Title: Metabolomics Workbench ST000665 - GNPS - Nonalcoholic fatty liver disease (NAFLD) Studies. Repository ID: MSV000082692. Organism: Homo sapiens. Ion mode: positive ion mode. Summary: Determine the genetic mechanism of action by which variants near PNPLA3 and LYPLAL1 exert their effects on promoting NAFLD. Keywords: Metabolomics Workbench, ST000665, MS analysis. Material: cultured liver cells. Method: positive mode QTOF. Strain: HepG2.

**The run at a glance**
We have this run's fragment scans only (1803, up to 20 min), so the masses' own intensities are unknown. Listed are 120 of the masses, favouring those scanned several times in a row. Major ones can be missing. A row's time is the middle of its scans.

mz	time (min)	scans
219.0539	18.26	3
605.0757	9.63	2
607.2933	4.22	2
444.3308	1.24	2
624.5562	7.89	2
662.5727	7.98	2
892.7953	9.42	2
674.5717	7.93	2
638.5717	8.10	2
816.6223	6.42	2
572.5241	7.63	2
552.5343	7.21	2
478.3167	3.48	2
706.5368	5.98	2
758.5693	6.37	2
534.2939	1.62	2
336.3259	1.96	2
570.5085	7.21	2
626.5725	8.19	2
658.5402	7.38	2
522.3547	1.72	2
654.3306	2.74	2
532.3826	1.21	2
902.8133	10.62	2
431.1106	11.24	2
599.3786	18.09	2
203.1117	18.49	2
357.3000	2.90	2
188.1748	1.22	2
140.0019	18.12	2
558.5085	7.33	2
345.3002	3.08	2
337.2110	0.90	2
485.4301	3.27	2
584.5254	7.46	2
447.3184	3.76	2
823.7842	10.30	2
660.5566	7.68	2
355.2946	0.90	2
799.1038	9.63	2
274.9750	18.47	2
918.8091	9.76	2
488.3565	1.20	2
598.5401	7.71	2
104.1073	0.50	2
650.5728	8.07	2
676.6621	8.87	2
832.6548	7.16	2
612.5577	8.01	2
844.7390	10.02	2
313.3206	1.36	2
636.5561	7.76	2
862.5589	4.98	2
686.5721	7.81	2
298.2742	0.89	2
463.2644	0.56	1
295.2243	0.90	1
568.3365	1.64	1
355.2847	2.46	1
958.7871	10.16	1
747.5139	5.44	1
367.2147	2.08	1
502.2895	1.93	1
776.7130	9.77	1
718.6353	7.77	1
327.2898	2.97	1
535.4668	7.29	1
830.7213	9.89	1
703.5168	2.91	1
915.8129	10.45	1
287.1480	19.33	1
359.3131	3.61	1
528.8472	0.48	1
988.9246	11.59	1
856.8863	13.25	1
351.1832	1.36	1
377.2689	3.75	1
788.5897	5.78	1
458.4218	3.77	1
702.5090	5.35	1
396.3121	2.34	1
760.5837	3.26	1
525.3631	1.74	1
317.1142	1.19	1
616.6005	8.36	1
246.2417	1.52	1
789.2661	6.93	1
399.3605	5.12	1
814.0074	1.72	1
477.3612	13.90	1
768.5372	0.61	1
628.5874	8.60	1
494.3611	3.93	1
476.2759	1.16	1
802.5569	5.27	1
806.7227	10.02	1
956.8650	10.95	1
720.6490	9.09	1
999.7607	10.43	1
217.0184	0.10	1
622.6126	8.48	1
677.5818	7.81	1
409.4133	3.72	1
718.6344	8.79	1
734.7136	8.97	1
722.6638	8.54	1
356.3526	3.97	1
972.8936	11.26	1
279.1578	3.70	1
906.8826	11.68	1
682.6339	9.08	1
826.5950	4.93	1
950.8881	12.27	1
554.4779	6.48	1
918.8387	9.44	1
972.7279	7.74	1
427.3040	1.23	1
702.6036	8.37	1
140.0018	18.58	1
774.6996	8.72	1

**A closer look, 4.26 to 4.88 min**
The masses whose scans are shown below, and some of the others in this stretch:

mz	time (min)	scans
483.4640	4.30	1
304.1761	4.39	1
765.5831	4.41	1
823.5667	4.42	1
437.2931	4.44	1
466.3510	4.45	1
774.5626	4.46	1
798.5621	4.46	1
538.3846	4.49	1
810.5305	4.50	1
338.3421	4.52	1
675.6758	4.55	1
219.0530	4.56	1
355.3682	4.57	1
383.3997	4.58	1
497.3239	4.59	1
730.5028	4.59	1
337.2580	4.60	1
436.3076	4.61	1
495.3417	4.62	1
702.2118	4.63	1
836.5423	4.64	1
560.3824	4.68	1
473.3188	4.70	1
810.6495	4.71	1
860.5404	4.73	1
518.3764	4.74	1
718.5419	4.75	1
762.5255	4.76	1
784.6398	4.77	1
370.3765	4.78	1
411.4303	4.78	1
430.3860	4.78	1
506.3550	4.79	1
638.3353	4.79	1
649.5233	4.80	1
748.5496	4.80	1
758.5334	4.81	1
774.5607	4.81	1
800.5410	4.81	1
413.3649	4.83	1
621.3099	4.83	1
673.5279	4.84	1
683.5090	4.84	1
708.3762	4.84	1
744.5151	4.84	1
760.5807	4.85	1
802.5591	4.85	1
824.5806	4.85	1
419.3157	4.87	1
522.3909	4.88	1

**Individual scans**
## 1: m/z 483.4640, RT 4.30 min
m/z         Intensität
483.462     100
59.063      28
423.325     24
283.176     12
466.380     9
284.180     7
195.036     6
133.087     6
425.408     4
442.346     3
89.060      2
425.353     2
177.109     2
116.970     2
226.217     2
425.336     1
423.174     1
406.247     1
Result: Small ions: 133.087 C6H13O3+, 89.060 C4H9O2+.

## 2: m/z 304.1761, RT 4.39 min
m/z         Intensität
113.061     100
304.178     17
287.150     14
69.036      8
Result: [M+NH4]+ of C14H22O6; a weak lead is C=C(C)C(=O)OCCOCCOCCOC(=O)C(=C)C or something close to it. Class: Carboxylic acids and derivatives.
Peaks:
304.178: C14H26NO6+ (precursor)
287.150: C14H23O6+ (loss of NH3)
113.061: C6H9O2+
Ranked candidates for C14H22O6 [M+NH4]+:
0.47 C=C(C)C(=O)OCCOCCOCCOC(=O)C(=C)C
0.53 none of these

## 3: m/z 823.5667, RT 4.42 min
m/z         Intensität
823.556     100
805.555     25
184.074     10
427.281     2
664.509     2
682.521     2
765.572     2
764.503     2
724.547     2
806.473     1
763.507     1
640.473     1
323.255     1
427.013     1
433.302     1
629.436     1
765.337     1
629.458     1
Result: Best ion formula, uncertain: C46H81NO9P+. The selected precursor is its M+1 isotope peak.

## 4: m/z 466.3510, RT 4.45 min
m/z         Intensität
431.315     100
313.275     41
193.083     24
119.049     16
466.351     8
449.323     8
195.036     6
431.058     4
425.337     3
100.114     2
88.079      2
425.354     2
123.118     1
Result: Best ion formula, uncertain: C27H48NO5+.
Peaks:
466.351: C27H48NO5+ (precursor)
431.315: C27H43O4+ (loss of H2O + NH3)
313.275: C19H37O3+
119.049: C8H7O+

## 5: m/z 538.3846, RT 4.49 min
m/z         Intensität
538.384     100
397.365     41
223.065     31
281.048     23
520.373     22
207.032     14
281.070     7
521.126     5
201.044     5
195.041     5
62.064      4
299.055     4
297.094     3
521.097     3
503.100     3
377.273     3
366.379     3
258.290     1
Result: Level 3: LPE 22:0 | C27H56NO7P | [M+H]+. Branching and the place of the chain on the backbone are not determined.
Peaks:
538.384: C27H57NO7P+ (precursor)
195.041: C6H12O5P+

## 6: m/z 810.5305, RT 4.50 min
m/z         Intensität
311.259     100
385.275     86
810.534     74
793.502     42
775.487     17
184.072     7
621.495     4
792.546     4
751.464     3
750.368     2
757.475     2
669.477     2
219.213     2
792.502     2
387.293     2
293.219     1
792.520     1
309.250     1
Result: Likely formula C44H73O10P ([M+NH4]+, ion C44H77NO10P+). Class: Glycerophospholipids.
Peaks:
810.534: C44H77NO10P+ (precursor)
793.502: C44H74O10P+ (loss of NH3)
775.487: C44H72O9P+ (loss of H2O + NH3)
385.275: C25H37O3+
311.259: C19H35O3+

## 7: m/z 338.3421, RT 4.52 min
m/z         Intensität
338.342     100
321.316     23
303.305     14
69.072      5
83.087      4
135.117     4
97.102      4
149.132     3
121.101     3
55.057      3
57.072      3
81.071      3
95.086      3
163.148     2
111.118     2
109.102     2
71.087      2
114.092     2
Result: The ion is C22H44NO+. Class: Fatty Acyls.
Peaks:
338.342: C22H44NO+ (precursor)
321.316: C22H41O+ (loss of NH3)
303.305: C22H39+ (loss of H2O + NH3)
163.148: C12H19+
149.132: C11H17+
135.117: C10H15+
121.101: C9H13+
114.092: C6H12NO+
111.118: C8H15+
109.102: C8H13+
97.102: C7H13+
95.086: C7H11+
83.087: C6H11+

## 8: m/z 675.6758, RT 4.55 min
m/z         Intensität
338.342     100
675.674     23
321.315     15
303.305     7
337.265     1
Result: The ion is C44H87N2O2+. Class: Fatty Acyls.
Peaks:
675.674: C44H87N2O2+ (precursor)
338.342: C22H44NO+
321.315: C22H41O+
303.305: C22H39+

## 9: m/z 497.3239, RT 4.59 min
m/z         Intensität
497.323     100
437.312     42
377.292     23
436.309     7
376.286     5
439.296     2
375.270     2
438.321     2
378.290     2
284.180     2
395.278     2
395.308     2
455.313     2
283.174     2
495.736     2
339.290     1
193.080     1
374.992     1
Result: Best ion formula, uncertain: C29H46NaO5+. This ion alone may not settle the call.

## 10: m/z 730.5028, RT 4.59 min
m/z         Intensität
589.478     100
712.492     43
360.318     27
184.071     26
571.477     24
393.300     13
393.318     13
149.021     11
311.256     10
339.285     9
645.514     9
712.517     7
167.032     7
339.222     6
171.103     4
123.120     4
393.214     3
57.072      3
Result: The ion is C39H73NO9P+. Class: Glycerophospholipids.
Peaks:
712.492: C39H71NO8P+ (loss of H2O)
589.478: C37H66O3P+
571.477: C37H63O4+
393.318: C28H41O+
393.300: C24H41O4+

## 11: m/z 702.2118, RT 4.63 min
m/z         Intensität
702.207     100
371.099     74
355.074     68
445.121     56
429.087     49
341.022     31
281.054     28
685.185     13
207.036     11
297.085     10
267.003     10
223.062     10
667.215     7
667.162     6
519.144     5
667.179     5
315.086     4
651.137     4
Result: Best formula C30H34F3N3O13 as [M+H]+; not identified further.
Peaks:
702.207: C30H35F3N3O13+ (precursor)
685.185: C30H32F3N2O13+ (loss of NH3)
667.179: C30H30F3N2O12+ (loss of H2O + NH3)

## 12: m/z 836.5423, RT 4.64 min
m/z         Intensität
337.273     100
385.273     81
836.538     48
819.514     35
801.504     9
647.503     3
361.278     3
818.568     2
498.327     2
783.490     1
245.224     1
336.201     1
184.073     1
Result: Likely formula C46H75O10P ([M+NH4]+, ion C46H79NO10P+). Class: Glycerophospholipids.
Peaks:
836.538: C46H79NO10P+ (precursor)
819.514: C46H76O10P+ (loss of NH3)
801.504: C46H74O9P+ (loss of H2O + NH3)
337.273: C21H37O3+

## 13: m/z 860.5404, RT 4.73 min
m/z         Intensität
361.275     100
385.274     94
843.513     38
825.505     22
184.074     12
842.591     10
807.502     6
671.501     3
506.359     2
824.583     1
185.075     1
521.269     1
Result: Best ion formula, uncertain: C48H79NO10P+.
Peaks:
843.513: C48H76O10P+ (loss of NH3)
825.505: C48H74O9P+ (loss of H2O + NH3)
807.502: C48H72O8P+ (loss of 2 H2O + NH3)
361.275: C23H37O3+
184.074: C5H15NO4P+

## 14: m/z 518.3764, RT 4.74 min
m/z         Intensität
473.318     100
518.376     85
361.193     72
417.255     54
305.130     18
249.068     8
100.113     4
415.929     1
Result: Candidate ion formulas, none certain: C31H53NO3P+, score 0.08. Losses from the precursor: C2H7N to 473.318.

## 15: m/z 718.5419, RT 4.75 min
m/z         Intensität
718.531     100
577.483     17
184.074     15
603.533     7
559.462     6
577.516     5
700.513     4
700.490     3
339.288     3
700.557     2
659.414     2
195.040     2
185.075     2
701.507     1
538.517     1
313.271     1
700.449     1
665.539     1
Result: Precursor ion composition C39H77NO8P+; no structure assigned.
Peaks:
718.531: C39H77NO8P+ (precursor)
577.516: C37H69O4+
577.483: C36H65O5+
538.517: C34H68NO3+
339.288: C21H39O3+
184.074: C5H15NO4P+

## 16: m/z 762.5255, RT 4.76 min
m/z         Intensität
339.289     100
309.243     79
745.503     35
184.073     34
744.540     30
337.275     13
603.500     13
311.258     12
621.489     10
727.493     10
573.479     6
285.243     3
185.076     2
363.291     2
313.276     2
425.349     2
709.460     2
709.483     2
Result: The ion is C40H77NO10P+. Class: Glycerophospholipids.
Peaks:
745.503: C40H74O10P+ (loss of NH3)
727.493: C40H72O9P+ (loss of H2O + NH3)
603.500: C38H67O5+
339.289: C21H39O3+
337.275: C21H37O3+
311.258: C19H35O3+
309.243: C19H33O3+
184.073: C5H15NO4P+

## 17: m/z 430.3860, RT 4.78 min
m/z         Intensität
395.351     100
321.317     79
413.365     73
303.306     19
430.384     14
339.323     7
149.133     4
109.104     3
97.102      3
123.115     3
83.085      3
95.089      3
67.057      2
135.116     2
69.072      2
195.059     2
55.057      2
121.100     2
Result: Likely formula C25H48O4 ([M+NH4]+, ion C25H52NO4+). Class: Glycerolipids.
Peaks:
413.365: C25H49O4+ (loss of NH3)
395.351: C25H47O3+ (loss of H2O + NH3)
321.317: C22H41O+
303.306: C22H39+

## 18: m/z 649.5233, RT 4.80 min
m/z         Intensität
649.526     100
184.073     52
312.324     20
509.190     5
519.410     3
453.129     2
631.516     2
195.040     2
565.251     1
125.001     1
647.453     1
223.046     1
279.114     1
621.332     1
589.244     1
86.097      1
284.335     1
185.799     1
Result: Likely formula C35H73N2O6P ([M+H]+, ion C35H74N2O6P+). This scan alone may not settle the call.
Peaks:
649.526: C35H74N2O6P+ (precursor)
184.073: C5H15NO4P+

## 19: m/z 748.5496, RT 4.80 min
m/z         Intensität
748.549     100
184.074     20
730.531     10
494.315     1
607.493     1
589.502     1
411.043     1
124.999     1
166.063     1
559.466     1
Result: Best ion formula, uncertain: C40H79NO9P+.
Peaks:
748.549: C40H79NO9P+ (precursor)
607.493: C37H67O6+
184.074: C5H15NO4P+

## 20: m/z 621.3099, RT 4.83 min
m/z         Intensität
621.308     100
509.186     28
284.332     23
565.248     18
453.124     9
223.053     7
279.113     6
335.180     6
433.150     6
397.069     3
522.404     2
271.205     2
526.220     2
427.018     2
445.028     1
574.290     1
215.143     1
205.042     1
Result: Likely formula C33H50O7P2 ([M+H]+, ion C33H51O7P2+).
Peaks:
621.308: C33H51O7P2+ (precursor)
565.248: C29H43O7P2+ (loss of C4H8)
509.186: C25H35O7P2+
453.124: C21H27O7P2+
335.180: C26H23+
271.205: C19H27O+
223.053: C11H12O3P+
215.143: C15H19O+

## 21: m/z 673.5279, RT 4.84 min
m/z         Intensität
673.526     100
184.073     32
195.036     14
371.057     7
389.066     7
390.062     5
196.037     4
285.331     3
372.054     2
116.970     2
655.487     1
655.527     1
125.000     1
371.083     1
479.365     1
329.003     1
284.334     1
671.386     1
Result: Lipid: SM 32:2;O2 (C37H73N2O6P, [M+H]+).
Peaks:
673.526: C37H74N2O6P+ (precursor)
184.073: C5H15NO4P+

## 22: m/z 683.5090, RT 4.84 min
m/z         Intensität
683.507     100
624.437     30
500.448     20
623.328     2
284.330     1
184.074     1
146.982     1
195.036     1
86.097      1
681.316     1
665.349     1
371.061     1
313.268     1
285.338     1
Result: Likely formula C36H73N2O6P ([M+Na]+, ion C36H73N2NaO6P+). Class: Sphingolipids.
Peaks:
683.507: C36H73N2NaO6P+ (precursor)
624.437: C33H64NNaO6P+ (loss of C3H9N)

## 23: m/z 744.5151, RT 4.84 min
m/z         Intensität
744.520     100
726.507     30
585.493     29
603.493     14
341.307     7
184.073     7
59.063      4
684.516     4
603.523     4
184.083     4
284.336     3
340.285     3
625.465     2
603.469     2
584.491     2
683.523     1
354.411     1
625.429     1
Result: Candidate ion formulas, none certain: C42H70N3O8+, score 0.26. Losses from the precursor: H2O to 726.507.

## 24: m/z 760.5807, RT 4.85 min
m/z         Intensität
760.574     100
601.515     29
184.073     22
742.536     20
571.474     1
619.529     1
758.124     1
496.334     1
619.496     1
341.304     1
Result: Lipid: PC 34:1 (C42H82NO8P, [M+H]+).
Peaks:
184.073: C5H15NO4P+

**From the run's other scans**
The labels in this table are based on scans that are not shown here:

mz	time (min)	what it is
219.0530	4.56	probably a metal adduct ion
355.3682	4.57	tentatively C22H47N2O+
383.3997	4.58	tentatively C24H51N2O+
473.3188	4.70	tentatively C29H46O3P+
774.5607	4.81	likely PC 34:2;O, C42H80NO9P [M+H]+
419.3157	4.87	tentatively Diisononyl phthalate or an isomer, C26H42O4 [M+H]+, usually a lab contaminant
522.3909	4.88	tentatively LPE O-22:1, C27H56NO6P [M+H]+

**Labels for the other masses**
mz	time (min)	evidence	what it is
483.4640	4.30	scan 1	unlabelled
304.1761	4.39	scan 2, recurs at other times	tentatively C=C(C)C(=O)OCCOCCOCCOC(=O)C(=C)C or an isomer, C14H22O6 [M+NH4]+, usually a lab contaminant (perhaps background, or a peak's tail)
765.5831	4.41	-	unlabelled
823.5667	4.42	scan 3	perhaps an isotope peak of C46H81NO9P+
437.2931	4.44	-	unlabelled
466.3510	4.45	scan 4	tentatively C27H48NO5+
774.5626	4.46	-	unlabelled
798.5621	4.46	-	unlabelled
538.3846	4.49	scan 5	LPE 22:0, C27H56NO7P [M+H]+
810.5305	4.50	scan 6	probably C44H73O10P [M+NH4]+
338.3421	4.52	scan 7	C22H44NO+
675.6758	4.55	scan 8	C44H87N2O2+
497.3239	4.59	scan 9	tentatively C29H46NaO5+
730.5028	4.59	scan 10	C39H73NO9P+
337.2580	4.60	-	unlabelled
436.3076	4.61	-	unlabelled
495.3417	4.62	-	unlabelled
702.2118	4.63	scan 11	probably C30H34F3N3O13 [M+H]+
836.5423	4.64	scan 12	probably C46H75O10P [M+NH4]+
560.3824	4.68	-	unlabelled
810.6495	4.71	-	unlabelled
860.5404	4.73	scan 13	tentatively C48H79NO10P+
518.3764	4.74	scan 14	unlabelled
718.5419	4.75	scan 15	C39H77NO8P+
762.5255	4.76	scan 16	C40H77NO10P+
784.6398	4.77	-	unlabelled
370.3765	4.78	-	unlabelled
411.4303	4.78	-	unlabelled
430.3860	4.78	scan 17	probably C25H48O4 [M+NH4]+
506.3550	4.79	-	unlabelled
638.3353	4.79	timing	probably [M+NH4]+ of the molecule that gives 621.3099 (C33H50O7P2)
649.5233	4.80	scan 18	probably C35H73N2O6P [M+H]+
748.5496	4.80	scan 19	tentatively C40H79NO9P+
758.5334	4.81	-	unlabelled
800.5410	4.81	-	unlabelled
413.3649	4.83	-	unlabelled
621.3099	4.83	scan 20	probably C33H50O7P2 [M+H]+
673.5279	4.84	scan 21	SM 32:2;O2, C37H73N2O6P [M+H]+
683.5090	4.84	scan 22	probably C36H73N2O6P [M+Na]+
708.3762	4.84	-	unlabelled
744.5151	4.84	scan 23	unlabelled
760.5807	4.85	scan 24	PC 34:1, C42H82NO8P [M+H]+
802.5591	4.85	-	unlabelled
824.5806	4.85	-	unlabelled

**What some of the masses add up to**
- At 4.83 min, 2 masses probably come from one molecule, C33H50O7P2: 621.3099 [M+H]+ and 638.3353 [M+NH4]+.